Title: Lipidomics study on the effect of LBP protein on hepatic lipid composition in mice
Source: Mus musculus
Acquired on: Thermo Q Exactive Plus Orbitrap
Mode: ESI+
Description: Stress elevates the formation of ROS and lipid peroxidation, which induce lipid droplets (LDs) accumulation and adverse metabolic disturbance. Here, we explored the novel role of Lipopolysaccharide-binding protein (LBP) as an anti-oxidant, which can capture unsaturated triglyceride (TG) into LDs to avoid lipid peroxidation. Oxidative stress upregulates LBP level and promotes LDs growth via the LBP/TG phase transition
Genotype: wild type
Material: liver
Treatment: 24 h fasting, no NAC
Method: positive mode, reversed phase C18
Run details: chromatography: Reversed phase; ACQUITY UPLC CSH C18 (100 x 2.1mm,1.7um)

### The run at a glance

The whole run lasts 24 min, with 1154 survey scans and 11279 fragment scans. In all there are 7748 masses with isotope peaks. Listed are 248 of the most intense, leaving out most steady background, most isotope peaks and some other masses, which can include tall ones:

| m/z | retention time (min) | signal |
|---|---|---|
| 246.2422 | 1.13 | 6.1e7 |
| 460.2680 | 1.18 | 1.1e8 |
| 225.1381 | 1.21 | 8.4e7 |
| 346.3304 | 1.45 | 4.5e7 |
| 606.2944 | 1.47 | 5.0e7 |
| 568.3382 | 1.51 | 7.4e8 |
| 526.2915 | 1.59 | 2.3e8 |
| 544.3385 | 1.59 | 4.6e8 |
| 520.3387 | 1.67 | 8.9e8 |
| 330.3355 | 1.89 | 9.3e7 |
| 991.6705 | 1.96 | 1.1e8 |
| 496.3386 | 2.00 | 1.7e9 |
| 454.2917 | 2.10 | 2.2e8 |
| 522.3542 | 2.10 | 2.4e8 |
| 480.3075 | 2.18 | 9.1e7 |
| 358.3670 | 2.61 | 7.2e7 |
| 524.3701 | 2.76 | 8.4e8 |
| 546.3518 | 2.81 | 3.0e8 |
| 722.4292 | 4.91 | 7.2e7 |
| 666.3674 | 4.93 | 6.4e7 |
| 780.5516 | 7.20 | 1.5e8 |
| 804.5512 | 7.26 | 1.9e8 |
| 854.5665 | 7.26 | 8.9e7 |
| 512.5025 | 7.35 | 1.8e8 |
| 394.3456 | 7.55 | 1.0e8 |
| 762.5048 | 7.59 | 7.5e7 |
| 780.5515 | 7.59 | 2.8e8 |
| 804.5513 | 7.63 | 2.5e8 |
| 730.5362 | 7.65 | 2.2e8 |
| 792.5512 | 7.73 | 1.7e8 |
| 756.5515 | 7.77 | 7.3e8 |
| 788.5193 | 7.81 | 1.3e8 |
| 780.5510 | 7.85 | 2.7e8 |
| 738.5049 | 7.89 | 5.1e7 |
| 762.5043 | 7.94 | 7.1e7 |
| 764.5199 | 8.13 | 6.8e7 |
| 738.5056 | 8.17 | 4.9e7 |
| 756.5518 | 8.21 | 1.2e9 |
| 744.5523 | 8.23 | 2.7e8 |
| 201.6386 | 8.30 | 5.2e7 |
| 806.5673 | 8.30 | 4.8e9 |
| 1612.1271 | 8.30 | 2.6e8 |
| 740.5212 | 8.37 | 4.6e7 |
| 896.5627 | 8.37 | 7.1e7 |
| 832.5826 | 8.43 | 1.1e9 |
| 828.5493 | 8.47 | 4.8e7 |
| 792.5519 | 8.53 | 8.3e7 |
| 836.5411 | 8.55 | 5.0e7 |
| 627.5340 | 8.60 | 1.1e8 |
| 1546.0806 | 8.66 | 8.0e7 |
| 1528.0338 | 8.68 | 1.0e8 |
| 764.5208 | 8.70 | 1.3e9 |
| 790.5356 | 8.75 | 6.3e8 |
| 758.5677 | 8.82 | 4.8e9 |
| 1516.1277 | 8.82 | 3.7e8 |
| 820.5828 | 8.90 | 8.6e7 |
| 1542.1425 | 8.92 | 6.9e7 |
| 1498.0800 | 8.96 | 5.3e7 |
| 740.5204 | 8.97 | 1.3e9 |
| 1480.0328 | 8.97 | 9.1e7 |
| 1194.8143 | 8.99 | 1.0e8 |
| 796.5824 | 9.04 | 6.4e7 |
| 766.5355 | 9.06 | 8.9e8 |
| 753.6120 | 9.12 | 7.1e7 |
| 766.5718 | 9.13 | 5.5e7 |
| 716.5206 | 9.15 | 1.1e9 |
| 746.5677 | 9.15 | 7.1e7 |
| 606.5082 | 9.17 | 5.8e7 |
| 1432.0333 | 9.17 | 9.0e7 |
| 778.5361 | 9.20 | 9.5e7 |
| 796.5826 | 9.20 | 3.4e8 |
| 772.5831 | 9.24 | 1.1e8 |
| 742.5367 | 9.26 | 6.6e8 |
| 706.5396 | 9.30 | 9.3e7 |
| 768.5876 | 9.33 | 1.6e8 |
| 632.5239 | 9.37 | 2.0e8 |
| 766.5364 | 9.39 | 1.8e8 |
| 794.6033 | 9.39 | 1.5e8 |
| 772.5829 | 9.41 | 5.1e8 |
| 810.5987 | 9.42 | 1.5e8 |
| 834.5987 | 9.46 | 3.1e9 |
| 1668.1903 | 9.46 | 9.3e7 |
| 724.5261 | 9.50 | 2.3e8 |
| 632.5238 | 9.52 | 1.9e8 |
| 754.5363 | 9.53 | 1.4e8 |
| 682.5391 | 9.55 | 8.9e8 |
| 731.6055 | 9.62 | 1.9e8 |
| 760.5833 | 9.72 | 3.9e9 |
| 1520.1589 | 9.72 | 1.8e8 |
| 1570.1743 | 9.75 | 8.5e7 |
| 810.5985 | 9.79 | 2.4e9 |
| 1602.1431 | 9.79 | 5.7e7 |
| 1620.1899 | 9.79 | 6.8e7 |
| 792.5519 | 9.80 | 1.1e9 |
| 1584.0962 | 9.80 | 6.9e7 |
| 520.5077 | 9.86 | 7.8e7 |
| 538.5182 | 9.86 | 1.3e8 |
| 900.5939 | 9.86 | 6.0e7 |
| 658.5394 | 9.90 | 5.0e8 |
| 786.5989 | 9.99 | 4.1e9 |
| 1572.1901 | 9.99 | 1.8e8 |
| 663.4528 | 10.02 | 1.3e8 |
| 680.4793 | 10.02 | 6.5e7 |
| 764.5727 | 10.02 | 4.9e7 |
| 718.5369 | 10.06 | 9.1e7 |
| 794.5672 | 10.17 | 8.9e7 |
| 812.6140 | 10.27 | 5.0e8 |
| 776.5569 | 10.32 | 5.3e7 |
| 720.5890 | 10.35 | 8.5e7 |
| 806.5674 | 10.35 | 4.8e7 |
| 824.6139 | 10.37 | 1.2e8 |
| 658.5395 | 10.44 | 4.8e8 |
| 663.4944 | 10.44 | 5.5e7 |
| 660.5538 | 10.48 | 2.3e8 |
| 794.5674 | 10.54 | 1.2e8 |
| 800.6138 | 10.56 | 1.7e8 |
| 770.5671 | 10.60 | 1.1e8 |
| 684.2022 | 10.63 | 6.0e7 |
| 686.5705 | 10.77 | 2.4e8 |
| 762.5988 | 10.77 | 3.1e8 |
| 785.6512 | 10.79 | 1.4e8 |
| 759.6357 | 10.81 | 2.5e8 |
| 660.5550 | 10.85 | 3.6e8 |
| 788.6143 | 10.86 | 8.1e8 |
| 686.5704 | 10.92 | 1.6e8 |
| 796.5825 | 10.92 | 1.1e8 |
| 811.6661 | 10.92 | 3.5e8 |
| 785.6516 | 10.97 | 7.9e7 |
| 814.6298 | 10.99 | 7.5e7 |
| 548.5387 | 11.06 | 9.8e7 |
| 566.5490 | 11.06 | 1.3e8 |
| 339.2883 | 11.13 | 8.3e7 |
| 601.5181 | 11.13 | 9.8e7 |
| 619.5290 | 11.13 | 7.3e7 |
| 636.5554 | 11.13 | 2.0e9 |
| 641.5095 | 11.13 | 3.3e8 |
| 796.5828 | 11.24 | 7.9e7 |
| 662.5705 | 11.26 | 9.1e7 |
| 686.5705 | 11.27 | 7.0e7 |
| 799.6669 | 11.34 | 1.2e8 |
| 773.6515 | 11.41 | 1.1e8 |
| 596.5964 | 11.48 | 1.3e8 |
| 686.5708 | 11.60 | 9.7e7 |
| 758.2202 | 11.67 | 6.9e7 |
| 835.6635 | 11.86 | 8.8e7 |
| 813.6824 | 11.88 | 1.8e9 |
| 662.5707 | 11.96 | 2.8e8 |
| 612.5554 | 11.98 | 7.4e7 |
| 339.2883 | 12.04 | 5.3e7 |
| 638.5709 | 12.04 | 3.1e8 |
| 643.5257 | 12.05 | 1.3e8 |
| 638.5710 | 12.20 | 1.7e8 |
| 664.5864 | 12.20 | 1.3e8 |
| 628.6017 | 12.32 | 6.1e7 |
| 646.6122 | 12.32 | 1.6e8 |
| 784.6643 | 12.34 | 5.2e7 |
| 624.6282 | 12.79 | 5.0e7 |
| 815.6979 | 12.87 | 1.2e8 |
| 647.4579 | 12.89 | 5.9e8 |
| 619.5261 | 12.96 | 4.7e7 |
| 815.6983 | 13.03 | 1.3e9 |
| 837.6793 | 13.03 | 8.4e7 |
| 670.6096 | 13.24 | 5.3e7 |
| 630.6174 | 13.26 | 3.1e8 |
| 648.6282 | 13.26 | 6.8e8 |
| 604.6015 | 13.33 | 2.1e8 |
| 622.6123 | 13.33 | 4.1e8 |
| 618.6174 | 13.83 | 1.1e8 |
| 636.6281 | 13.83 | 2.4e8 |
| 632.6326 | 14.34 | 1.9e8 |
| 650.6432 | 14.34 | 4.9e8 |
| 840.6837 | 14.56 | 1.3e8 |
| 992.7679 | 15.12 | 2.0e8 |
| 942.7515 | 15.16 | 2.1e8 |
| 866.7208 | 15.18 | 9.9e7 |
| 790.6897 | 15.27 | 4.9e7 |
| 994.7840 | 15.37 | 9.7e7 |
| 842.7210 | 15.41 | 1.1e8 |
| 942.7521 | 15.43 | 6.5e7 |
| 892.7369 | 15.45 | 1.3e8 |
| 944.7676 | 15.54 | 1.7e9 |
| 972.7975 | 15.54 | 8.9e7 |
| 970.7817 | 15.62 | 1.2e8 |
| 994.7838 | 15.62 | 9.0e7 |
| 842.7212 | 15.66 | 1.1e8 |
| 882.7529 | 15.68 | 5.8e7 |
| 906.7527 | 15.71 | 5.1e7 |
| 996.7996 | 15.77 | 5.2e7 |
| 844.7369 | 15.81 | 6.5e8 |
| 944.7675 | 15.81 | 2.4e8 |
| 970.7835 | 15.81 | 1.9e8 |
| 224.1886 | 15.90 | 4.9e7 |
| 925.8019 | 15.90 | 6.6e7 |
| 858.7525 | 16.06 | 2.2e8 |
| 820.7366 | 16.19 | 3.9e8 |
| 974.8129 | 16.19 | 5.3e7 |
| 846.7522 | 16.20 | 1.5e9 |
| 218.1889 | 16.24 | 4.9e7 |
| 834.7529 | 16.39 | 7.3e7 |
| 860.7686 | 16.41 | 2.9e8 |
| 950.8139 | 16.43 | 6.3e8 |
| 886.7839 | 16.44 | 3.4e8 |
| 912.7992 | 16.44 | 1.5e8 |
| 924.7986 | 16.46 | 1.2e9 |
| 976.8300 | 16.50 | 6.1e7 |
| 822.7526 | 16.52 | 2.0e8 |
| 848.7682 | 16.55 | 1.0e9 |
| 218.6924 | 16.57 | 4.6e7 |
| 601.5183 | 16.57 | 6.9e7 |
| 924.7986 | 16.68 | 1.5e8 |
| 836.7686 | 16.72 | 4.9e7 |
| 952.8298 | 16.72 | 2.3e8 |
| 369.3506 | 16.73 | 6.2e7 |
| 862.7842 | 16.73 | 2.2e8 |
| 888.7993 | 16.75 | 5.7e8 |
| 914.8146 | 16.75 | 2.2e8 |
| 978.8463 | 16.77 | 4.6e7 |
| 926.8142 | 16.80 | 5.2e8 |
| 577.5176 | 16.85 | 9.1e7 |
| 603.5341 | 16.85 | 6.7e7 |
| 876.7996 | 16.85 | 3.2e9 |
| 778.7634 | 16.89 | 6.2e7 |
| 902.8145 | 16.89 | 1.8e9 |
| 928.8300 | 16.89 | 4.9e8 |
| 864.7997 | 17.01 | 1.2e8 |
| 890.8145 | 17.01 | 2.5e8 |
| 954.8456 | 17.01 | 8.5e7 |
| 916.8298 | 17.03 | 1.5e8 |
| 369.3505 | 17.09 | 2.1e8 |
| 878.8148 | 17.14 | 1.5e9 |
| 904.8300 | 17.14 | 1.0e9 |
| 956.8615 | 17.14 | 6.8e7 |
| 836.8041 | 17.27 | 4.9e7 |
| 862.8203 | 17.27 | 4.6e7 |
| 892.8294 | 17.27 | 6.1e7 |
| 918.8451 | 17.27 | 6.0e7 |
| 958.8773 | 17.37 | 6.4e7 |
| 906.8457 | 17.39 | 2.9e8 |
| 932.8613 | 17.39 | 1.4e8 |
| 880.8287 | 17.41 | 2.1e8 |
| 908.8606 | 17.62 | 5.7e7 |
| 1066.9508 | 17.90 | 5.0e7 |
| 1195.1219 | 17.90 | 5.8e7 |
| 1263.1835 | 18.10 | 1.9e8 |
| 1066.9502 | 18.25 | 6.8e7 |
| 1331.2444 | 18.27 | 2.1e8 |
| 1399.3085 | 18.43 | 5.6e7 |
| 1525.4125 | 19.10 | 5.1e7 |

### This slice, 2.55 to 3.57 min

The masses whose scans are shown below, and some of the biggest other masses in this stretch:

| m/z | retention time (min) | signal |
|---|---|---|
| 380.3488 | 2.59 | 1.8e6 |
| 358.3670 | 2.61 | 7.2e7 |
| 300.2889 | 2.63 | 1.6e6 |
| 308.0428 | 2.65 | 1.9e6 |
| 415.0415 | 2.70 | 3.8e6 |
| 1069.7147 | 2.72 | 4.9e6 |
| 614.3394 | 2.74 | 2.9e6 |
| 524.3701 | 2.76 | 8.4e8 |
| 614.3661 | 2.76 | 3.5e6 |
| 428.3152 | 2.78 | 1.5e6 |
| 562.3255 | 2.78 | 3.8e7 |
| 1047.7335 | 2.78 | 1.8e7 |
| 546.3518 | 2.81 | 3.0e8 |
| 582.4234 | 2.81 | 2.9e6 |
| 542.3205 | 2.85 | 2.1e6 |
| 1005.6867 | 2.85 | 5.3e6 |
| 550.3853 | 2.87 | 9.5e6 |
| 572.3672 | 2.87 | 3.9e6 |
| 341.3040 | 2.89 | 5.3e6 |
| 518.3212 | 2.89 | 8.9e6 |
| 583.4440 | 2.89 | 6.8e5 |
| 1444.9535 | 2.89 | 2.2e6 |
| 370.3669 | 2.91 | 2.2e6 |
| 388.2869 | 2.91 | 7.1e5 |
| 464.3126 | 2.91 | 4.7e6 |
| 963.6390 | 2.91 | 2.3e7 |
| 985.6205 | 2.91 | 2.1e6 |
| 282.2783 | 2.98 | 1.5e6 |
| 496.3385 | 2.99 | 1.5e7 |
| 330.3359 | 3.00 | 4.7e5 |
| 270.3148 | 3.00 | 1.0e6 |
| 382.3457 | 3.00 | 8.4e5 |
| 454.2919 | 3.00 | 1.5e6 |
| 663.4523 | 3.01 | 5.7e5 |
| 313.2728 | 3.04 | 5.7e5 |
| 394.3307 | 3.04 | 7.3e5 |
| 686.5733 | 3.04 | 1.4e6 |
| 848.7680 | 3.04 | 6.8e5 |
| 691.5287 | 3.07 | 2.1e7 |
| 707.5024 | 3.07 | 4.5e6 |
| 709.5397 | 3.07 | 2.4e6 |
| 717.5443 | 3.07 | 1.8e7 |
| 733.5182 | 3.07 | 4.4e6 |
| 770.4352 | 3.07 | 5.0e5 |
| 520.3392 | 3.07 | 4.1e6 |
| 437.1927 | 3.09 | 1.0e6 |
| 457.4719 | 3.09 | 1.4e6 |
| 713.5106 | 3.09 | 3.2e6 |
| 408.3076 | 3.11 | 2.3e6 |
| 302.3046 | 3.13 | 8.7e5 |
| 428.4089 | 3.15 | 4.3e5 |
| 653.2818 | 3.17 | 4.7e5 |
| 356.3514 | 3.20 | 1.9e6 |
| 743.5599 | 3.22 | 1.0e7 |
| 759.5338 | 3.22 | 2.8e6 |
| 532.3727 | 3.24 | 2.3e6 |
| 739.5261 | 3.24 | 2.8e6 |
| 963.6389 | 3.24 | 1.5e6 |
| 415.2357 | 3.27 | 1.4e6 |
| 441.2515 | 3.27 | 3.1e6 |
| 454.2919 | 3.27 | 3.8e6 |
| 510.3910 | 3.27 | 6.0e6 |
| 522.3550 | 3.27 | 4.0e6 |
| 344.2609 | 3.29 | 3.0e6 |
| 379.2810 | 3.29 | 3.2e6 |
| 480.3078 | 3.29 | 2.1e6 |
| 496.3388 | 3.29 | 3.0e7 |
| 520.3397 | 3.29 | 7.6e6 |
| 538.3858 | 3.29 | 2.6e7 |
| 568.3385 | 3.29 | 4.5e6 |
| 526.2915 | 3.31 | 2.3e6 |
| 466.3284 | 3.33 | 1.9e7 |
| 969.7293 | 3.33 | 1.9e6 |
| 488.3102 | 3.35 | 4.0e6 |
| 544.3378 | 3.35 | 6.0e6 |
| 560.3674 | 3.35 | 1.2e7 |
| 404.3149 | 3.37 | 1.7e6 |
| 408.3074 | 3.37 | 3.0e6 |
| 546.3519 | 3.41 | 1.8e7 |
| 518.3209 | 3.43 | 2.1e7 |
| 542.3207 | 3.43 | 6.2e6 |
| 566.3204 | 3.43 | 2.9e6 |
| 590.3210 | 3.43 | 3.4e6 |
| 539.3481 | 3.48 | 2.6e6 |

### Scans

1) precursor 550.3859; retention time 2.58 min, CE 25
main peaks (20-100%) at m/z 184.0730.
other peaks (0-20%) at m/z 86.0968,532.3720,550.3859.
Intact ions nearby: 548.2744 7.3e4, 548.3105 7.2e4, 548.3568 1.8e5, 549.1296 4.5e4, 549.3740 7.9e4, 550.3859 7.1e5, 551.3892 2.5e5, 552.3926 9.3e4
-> [M+H]+ of LPC 20:1, C28H56NO7P.
Peak formulas, by exact mass: 184.0730 C5H15NO4P+ | 550.3859 C28H57NO7P+ (precursor)

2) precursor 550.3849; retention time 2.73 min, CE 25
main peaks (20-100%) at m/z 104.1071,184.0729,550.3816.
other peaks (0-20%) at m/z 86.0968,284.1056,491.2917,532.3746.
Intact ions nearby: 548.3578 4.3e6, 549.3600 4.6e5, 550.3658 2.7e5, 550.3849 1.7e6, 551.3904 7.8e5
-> LPC 20:1, C28H56NO7P, [M+H]+; lysophosphatidylcholine by its class-specific fragments. The chain is known only by its carbons and double bonds.
Peak formulas, by exact mass: 86.0968 C5H12N+ | 104.1071 C5H14NO+ | 184.0729 C5H15NO4P+ | 284.1056 C13H19NO4P+ | 532.3746 C28H55NO6P+ | 550.3816 C28H57NO7P+ (precursor)

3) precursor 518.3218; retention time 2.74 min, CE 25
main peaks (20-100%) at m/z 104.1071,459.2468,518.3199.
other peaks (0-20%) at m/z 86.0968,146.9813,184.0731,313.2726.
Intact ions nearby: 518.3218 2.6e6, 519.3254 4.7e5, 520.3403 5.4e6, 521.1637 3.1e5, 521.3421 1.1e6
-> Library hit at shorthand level: LPC 16:0 | C24H50NO7P | [M+Na]+. Branching and the place of the chain on the backbone are not determined. Belongs to lysophosphatidylcholine.
Peak formulas, by exact mass: 86.0968 C5H12N+ | 104.1071 C5H14NO+ | 146.9813 C2H5NaO4P+ | 459.2468 C21H41NaO7P+ | 518.3199 C24H50NNaO7P+ (precursor)

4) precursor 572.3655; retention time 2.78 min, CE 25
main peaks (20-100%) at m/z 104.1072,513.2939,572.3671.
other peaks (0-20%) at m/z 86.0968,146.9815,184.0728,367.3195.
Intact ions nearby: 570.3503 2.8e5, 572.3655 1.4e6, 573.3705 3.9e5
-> This mass peaks at the same time as that of scan 1, and together they fit one molecule, C28H56NO7P, as [M+H]+ there and [M+Na]+ here. So this ion is probably C28H56NNaO7P+.
Peak formulas, by exact mass: 86.0968 C5H12N+ | 104.1072 C5H14NO+ | 146.9815 C2H5NaO4P+ | 513.2939 C25H47NaO7P+ | 572.3671 C28H56NNaO7P+ (precursor)

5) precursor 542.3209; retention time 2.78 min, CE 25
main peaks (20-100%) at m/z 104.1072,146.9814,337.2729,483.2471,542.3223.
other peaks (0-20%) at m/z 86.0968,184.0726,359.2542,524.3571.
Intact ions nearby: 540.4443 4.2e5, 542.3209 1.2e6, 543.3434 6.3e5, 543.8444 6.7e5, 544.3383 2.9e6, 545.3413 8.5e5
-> C26H50NNaO7P+; most likely C26H50NO7P as [M+Na]+. No structure assigned. Likely class: Glycerophospholipids.
Peak formulas, by exact mass: 86.0968 C5H12N+ | 104.1072 C5H14NO+ | 146.9814 C2H5NaO4P+ | 483.2471 C23H41NaO7P+ | 542.3223 C26H50NNaO7P+ (precursor)

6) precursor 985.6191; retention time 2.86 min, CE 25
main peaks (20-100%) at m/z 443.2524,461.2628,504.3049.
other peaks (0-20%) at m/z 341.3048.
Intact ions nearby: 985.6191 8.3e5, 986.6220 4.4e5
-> Ion formula C46H96N2NaO14P2+; adduct and structure open. Likely class: Glycerophospholipids.

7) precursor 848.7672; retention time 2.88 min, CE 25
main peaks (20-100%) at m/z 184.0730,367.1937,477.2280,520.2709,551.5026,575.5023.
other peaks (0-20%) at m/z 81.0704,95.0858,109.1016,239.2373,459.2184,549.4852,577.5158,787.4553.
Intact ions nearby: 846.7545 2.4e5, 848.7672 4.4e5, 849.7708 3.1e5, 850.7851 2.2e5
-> Level 4: C53H102NO6+.
Peak formulas, by exact mass: 81.0704 C6H9+ | 95.0858 C7H11+ | 109.1016 C8H13+ | 239.2373 C16H31O+ | 551.5026 C35H67O4+ | 575.5023 C37H67O4+

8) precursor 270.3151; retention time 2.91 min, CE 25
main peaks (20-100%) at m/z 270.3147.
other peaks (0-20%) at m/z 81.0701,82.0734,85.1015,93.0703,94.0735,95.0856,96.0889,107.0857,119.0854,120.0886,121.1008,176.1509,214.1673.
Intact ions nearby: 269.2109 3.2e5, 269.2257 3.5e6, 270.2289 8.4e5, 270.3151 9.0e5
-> Tentative composition C18H40N+.

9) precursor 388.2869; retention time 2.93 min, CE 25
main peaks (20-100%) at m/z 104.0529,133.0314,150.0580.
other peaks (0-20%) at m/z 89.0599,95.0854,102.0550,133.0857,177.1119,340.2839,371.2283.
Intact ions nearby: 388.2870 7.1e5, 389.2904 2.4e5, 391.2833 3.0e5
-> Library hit: Met-C16:0; C21H41NO3S; [M+H]+; CCCCCCCCCCCCCCCC(=O)NC(CCSC)C(=O)O. Chain, branch and double-bond positions are not determined.
Peak formulas, by exact mass: 95.0854 C7H11+ | 102.0550 C4H8NO2+ | 104.0529 C4H10NS+ | 133.0314 C5H9O2S+ | 150.0580 C5H12NO2S+ | 340.2839 C20H38NO3+

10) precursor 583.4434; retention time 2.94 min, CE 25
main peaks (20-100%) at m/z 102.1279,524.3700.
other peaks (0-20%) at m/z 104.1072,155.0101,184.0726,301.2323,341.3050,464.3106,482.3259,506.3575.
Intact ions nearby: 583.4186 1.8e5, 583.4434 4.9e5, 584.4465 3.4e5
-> Formula candidates: C29H64N2O7P+, score 0.67. Under C29H64N2O7P+: fragment formulas: 524.3700 C26H55NO7P+, 341.3050 C21H41O3+, 184.0726 C5H15NO4P+, 104.1072 C5H14NO+, 102.1279 C6H16N+.

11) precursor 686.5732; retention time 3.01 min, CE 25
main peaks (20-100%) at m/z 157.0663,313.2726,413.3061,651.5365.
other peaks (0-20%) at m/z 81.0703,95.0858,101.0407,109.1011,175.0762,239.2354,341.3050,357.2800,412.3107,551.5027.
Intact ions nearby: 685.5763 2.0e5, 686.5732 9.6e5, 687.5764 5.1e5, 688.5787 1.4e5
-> The fragments point to diacylglycerol: DG 16:0_24:6, C43H72O5, [M+NH4]+. Chain lengths come from the fragments; sn-positions and double-bond positions are open.
Peak formulas, by exact mass: 95.0858 C7H11+ | 109.1011 C8H13+ | 175.0762 C11H11O2+ | 341.3050 C21H41O3+ | 357.2800 C24H37O2+ | 413.3061 C27H41O3+ | 551.5027 C35H67O4+ | 651.5365 C43H71O4+

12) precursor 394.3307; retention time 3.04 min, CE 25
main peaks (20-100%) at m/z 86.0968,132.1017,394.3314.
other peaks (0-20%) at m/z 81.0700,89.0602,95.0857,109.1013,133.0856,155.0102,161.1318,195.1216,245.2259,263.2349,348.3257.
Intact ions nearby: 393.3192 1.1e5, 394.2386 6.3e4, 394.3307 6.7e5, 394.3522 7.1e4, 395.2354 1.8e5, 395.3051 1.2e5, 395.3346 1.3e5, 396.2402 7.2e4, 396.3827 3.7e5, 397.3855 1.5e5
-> A weak lead: FA 18:2 amide of leucine, C24H43NO3, [M+H]+.
Peak formulas, by exact mass: 86.0968 C5H12N+ | 132.1017 C6H14NO2+ | 245.2259 C18H29+ | 348.3257 C23H42NO+ | 394.3314 C24H44NO3+ (precursor)

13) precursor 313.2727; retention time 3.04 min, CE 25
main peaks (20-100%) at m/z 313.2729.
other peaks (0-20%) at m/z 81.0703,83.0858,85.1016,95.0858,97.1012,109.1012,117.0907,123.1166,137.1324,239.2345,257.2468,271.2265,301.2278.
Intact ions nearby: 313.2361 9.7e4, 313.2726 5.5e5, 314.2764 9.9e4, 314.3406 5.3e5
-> Ion formula C19H37O3+; adduct and structure open. Likely class: Glycerolipids.
Peak formulas, by exact mass: 81.0703 C6H9+ | 83.0858 C6H11+ | 85.1016 C6H13+ | 95.0858 C7H11+ | 97.1012 C7H13+ | 109.1012 C8H13+ | 117.0907 C6H13O2+ | 123.1166 C9H15+ | 137.1324 C10H17+ | 257.2468 C16H33O2+ | 271.2265 C16H31O3+ | 313.2729 C19H37O3+ (precursor)

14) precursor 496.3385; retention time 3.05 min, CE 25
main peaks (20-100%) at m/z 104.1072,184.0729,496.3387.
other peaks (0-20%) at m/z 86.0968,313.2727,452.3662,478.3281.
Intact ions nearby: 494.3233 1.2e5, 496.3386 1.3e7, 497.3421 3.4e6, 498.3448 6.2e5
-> Level 3: LPC 16:0 | C24H50NO7P | [M+H]+.
Peak formulas, by exact mass: 86.0968 C5H12N+ | 104.1072 C5H14NO+ | 184.0729 C5H15NO4P+ | 478.3281 C24H49NO6P+ | 496.3387 C24H51NO7P+ (precursor)

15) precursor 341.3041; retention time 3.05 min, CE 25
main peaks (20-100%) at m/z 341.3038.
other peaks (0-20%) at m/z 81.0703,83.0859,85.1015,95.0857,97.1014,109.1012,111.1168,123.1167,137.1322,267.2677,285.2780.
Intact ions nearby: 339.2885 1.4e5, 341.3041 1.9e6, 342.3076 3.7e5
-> Ion formula C21H41O3+; adduct and structure open. Likely class: Glycerolipids.
Peak formulas, by exact mass: 81.0703 C6H9+ | 83.0859 C6H11+ | 85.1015 C6H13+ | 95.0857 C7H11+ | 97.1014 C7H13+ | 109.1012 C8H13+ | 111.1168 C8H15+ | 123.1167 C9H15+ | 137.1322 C10H17+ | 267.2677 C18H35O+ | 285.2780 C18H37O2+ | 341.3038 C21H41O3+ (precursor)

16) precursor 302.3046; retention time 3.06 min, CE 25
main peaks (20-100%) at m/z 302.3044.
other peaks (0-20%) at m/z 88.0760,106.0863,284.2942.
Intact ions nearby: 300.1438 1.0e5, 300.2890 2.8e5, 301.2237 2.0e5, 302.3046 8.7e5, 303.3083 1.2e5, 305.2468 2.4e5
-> Ion formula C18H40NO2+; adduct and structure open.
Peak formulas, by exact mass: 284.2942 C18H38NO+ | 302.3044 C18H40NO2+ (precursor)

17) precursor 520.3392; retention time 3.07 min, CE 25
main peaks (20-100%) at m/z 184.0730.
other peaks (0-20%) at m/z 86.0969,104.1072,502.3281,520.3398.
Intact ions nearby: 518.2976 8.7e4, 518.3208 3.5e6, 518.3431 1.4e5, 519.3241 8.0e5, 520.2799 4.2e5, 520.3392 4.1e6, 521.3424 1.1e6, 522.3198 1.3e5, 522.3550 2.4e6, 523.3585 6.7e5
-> lysophosphatidylcholine; LPC 18:2; C26H50NO7P; [M+H]+.
Peak formulas, by exact mass: 104.1072 C5H14NO+ | 184.0730 C5H15NO4P+ | 520.3398 C26H51NO7P+ (precursor)

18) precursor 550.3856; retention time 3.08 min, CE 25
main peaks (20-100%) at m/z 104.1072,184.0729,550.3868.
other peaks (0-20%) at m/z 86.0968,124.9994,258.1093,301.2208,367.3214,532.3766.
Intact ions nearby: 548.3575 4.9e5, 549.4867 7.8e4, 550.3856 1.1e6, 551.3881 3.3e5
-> lysophosphatidylcholine; LPC 20:1; C28H56NO7P; [M+H]+.
Peak formulas, by exact mass: 86.0968 C5H12N+ | 104.1072 C5H14NO+ | 184.0729 C5H15NO4P+ | 532.3766 C28H55NO6P+ | 550.3868 C28H57NO7P+ (precursor)

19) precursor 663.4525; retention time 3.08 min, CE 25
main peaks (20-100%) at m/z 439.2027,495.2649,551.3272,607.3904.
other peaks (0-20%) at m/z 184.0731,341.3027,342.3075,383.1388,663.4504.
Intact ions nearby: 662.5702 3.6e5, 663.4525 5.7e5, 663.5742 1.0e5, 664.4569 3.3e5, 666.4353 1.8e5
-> Neutral formula C42H63O4P ([M+H]+); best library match Tris(2,4-di-tert-butylphenyl)phosphate, SMILES CC(C)(C)c1ccc(OP(=O)(Oc2ccc(C(C)(C)C)cc2C(C)(C)C)Oc2ccc(C(C)(C)C)cc2C(C)(C)C)c(C(C)(C)C)c1. Class: Organic acids and derivatives > Organic phosphoric acids and derivatives.
Peak formulas, by exact mass: 439.2027 C26H32O4P+ | 495.2649 C30H40O4P+ | 551.3272 C34H48O4P+ | 607.3904 C38H56O4P+ | 663.4504 C42H64O4P+ (precursor)

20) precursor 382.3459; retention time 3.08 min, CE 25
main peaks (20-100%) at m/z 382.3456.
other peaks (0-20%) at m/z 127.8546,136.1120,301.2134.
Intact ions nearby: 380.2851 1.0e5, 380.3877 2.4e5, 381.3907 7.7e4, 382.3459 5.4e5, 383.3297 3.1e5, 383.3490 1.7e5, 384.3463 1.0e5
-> Tentative composition C27H44N+. A better scan would help confirm this.

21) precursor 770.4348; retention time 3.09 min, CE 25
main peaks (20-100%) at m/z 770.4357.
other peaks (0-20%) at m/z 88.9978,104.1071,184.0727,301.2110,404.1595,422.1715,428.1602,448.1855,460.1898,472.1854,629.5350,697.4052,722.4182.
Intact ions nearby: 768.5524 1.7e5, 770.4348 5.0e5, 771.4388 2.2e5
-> Fragments with one fitting formula: 104.1071 C5H14NO+.

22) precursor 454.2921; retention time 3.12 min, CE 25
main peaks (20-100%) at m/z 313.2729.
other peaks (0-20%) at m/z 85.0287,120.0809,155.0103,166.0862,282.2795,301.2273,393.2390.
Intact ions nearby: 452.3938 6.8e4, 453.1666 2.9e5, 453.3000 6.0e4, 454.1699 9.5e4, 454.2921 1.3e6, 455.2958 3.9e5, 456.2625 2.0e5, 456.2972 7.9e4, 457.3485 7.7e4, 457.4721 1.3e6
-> [M+H]+ of LPE 16:0, C21H44NO7P (rule-based lipid annotation).
Peak formulas, by exact mass: 155.0103 C3H8O5P+ | 282.2795 C18H36NO+ | 313.2729 C19H37O3+

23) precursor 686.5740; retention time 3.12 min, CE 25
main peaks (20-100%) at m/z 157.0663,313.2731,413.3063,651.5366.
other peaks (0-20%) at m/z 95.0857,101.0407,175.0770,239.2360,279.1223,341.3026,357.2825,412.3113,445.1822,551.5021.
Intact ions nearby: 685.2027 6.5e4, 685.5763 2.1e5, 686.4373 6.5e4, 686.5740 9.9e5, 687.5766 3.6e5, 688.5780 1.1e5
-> Level 3: DG 16:0_24:6 | C43H72O5 | [M+NH4]+.
Peak formulas, by exact mass: 95.0857 C7H11+ | 279.1223 C15H19O5+ | 313.2731 C19H37O3+ | 413.3063 C27H41O3+ | 551.5021 C35H67O4+ | 651.5366 C43H71O4+

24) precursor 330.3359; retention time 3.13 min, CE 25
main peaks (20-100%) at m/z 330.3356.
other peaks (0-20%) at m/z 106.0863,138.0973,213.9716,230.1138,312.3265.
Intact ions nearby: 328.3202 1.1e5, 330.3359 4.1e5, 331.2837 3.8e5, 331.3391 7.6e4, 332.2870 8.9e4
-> Ion formula C20H44NO2+; adduct and structure open.
Ranked candidates for C20H40O2 [M+NH4]+: eicosanoate, CCCCCCCCCCCCCCCCCCCC(=O)O: 12% | other: 88%
Peak formulas, by exact mass: 106.0863 C4H12NO2+ | 312.3265 C20H42NO+ | 330.3356 C20H44NO2+ (precursor)

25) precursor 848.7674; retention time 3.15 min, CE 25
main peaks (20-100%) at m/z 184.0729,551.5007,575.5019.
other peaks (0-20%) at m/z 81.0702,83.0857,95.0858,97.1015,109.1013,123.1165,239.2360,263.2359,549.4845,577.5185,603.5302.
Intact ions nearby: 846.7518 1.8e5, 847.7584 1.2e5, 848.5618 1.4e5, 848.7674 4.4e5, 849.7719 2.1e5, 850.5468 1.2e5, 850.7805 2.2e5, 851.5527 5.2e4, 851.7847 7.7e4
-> [M+NH4]+ of TG 50:2, C53H98O6 (rule-based lipid annotation).
Peak formulas, by exact mass: 81.0702 C6H9+ | 83.0857 C6H11+ | 95.0858 C7H11+ | 109.1013 C8H13+ | 123.1165 C9H15+ | 575.5019 C37H67O4+ | 577.5185 C37H69O4+

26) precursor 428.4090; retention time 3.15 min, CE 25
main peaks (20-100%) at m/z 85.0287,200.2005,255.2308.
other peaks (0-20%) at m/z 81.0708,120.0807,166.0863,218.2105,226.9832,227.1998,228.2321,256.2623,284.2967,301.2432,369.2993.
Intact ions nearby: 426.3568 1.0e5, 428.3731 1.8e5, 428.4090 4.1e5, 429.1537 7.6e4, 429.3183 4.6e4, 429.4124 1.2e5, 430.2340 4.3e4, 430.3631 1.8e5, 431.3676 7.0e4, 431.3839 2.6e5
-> Fragments with one fitting formula: 120.0807 C8H10N+, 85.0287 C4H5O2+, 81.0708 C6H9+.

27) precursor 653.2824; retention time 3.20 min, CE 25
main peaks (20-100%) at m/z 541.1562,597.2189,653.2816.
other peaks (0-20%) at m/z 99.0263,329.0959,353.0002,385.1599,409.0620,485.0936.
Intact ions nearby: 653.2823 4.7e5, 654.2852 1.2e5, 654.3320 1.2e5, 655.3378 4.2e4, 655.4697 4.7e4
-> Formula candidates: C23H50N4O13PS+, score 0.21.

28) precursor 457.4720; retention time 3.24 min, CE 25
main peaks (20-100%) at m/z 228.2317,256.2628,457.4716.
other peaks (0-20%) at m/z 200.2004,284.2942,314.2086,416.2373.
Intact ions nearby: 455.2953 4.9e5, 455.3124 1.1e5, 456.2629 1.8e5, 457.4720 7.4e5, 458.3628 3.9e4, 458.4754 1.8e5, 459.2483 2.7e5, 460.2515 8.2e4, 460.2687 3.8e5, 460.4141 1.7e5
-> Formula candidates: C28H61N2O2+, score 0.59. The first would be C28H60N2O2 as [M+H]+. Under C28H61N2O2+: fragment formulas: 284.2942 C18H38NO+, 256.2628 C16H34NO+, 228.2317 C14H30NO+, 200.2004 C12H26NO+.

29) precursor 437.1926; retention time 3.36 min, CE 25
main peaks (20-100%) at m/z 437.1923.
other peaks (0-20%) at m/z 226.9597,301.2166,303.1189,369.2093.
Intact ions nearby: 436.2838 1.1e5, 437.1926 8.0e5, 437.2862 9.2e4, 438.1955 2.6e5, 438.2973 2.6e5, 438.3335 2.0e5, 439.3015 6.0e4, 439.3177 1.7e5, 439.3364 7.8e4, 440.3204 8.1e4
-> Ion formula C24H30NaO6+; adduct and structure open. A better scan would help confirm this.

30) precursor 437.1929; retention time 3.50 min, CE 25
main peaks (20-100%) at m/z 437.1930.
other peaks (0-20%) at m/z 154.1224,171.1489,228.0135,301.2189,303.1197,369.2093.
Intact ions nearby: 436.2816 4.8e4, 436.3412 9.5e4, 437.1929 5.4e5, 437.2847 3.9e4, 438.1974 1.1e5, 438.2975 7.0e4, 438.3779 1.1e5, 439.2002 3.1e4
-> Ion formula C24H30NaO6+; adduct and structure open. A better scan would help confirm this.

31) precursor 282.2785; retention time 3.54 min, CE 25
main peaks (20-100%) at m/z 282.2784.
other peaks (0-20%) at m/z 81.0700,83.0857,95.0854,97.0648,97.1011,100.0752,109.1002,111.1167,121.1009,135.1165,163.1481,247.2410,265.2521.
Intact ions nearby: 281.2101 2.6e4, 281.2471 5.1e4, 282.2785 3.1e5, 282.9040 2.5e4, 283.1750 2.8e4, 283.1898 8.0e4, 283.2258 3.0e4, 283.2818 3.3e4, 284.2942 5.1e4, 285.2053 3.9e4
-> Ion formula C18H36NO+; adduct and structure open. Likely class: Fatty Acyls.
Peak formulas, by exact mass: 81.0700 C6H9+ | 83.0857 C6H11+ | 95.0854 C7H11+ | 97.0648 C6H9O+ | 97.1011 C7H13+ | 100.0752 C5H10NO+ | 111.1167 C8H15+ | 121.1009 C9H13+ | 135.1165 C10H15+ | 265.2521 C18H33O+ | 282.2784 C18H36NO+ (precursor)

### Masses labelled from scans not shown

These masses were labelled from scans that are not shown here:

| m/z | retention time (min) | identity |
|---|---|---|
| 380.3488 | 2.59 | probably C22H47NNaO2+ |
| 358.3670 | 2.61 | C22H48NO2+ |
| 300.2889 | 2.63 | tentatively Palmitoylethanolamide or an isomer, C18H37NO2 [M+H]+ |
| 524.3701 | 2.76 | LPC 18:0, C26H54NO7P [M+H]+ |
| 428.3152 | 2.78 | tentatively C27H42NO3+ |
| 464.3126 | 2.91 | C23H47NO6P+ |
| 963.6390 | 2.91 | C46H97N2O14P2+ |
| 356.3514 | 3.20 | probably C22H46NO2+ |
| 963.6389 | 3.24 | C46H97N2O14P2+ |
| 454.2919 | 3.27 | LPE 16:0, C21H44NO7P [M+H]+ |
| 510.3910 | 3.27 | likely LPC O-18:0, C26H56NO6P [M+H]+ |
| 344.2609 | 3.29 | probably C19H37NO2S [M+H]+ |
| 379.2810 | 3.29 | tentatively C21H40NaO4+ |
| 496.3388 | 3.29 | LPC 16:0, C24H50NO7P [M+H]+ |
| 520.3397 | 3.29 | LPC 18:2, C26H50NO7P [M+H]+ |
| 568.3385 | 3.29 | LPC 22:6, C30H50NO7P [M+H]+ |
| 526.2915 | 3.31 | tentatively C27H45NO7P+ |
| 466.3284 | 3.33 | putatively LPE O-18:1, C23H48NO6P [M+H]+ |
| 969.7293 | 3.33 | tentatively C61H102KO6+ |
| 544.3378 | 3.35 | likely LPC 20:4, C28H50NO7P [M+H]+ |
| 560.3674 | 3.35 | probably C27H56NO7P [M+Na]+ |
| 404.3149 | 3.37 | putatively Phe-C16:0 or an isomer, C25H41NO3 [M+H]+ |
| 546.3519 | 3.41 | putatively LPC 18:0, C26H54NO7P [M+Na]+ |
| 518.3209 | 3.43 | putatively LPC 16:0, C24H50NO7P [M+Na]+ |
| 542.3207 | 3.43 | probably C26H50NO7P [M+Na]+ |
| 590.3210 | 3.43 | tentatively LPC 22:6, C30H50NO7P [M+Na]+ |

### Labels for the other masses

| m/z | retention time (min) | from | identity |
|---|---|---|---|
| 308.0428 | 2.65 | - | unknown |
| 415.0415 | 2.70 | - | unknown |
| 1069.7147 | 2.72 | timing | probably [2M+Na]+ of the molecule that gives 524.3701 (LPC 18:0) |
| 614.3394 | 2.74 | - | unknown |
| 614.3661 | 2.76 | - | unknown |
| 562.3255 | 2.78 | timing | probably [M+K]+ of the molecule that gives 524.3701 (LPC 18:0) |
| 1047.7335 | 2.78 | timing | probably [2M+H]+ of the molecule that gives 524.3701 (LPC 18:0) |
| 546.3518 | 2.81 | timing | probably [M+Na]+ of the molecule that gives 524.3701 (LPC 18:0) |
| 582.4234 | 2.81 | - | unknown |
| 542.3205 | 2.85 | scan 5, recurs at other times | probably C26H50NO7P [M+Na]+ (perhaps background, or a peak's tail) |
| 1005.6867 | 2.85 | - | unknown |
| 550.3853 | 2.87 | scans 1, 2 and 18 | LPC 20:1, C28H56NO7P [M+H]+ |
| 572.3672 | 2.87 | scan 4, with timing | probably [M+Na]+ of the molecule that gives 550.3853 (LPC 20:1) |
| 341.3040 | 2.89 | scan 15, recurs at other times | C21H41O3+ (perhaps background, or a peak's tail) |
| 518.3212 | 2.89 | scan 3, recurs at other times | putatively LPC 16:0, C24H50NO7P [M+Na]+ (perhaps background, or a peak's tail) |
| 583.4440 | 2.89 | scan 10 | unknown |
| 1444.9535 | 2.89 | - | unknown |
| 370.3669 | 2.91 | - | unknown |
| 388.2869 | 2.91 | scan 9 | putatively Met-C16:0 or an isomer, C21H41NO3S [M+H]+ |
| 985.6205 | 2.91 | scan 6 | C46H96N2NaO14P2+ |
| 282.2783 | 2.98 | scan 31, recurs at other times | C18H36NO+ (perhaps background, or a peak's tail) |
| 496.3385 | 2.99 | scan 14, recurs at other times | LPC 16:0, C24H50NO7P [M+H]+ (perhaps background, or a peak's tail) |
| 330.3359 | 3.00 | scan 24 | C20H44NO2+ |
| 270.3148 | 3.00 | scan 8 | tentatively C18H40N+ |
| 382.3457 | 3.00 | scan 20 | tentatively C27H44N+ |
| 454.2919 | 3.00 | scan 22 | LPE 16:0, C21H44NO7P [M+H]+ |
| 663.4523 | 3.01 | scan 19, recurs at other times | putatively Tris(2,4-di-tert-butylphenyl)phosphate, C42H63O4P [M+H]+, usually a lab contaminant (perhaps background, or a peak's tail) |
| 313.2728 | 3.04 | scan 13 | C19H37O3+ |
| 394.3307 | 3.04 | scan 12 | tentatively FA 18:2 amide of leucine, C24H43NO3 [M+H]+ |
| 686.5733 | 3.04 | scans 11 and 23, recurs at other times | DG 16:0_24:6, C43H72O5 [M+NH4]+ (perhaps background, or a peak's tail) |
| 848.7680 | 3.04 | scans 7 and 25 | TG 50:2, C53H98O6 [M+NH4]+ |
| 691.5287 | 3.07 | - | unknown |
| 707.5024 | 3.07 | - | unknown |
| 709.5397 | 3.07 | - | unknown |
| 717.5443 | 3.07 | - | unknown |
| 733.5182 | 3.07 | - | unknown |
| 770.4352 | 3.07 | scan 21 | unknown |
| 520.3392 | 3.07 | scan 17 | LPC 18:2, C26H50NO7P [M+H]+ |
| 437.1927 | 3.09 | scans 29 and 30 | probably C24H30NaO6+ |
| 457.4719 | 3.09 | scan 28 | unknown |
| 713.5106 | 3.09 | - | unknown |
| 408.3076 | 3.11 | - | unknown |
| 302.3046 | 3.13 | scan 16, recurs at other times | C18H40NO2+ (perhaps background, or a peak's tail) |
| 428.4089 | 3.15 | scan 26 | unknown |
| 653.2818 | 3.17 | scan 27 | unknown |
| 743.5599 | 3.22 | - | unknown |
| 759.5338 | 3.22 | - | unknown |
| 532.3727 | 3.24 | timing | probably [M+Na]+ of the molecule that gives 510.3910 (likely LPC O-18:0) |
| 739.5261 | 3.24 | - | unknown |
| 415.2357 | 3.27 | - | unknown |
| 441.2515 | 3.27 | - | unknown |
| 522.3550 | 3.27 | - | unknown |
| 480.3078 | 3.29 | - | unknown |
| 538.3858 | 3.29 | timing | probably [M+H]+ of the molecule that gives 560.3674 (C27H56NO7P) |
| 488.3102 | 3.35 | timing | probably [M+Na]+ of the molecule that gives 466.3284 (putatively LPE O-18:1) |
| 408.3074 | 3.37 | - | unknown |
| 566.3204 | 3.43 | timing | probably [M+Na]+ of the molecule that gives 544.3378 (likely LPC 20:4) |
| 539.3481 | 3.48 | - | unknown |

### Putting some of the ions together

- At 2.76 min, 5 masses probably come from one molecule, LPC 18:0 (C26H54NO7P): 524.3701 [M+H]+, 546.3518 [M+Na]+, 562.3255 [M+K]+, 1047.7335 [2M+H]+ and 1069.7147 [2M+Na]+.
- At 2.87 min, 2 masses probably come from one molecule, LPC 20:1 (C28H56NO7P): 550.3853 [M+H]+ and 572.3672 [M+Na]+.
- At 3.27 min, 2 masses probably come from one molecule, likely LPC O-18:0 (C26H56NO6P): 510.3910 [M+H]+ and 532.3727 [M+Na]+.
- At 3.33 min, 2 masses probably come from one molecule, putatively LPE O-18:1 (C23H48NO6P): 466.3284 [M+H]+ and 488.3102 [M+Na]+.
- At 3.35 min, 2 masses probably come from one molecule, likely LPC 20:4 (C28H50NO7P): 544.3378 [M+H]+ and 566.3204 [M+Na]+.
- At 3.35 min, 2 masses probably come from one molecule, C27H56NO7P: 560.3674 [M+Na]+ and 538.3858 [M+H]+.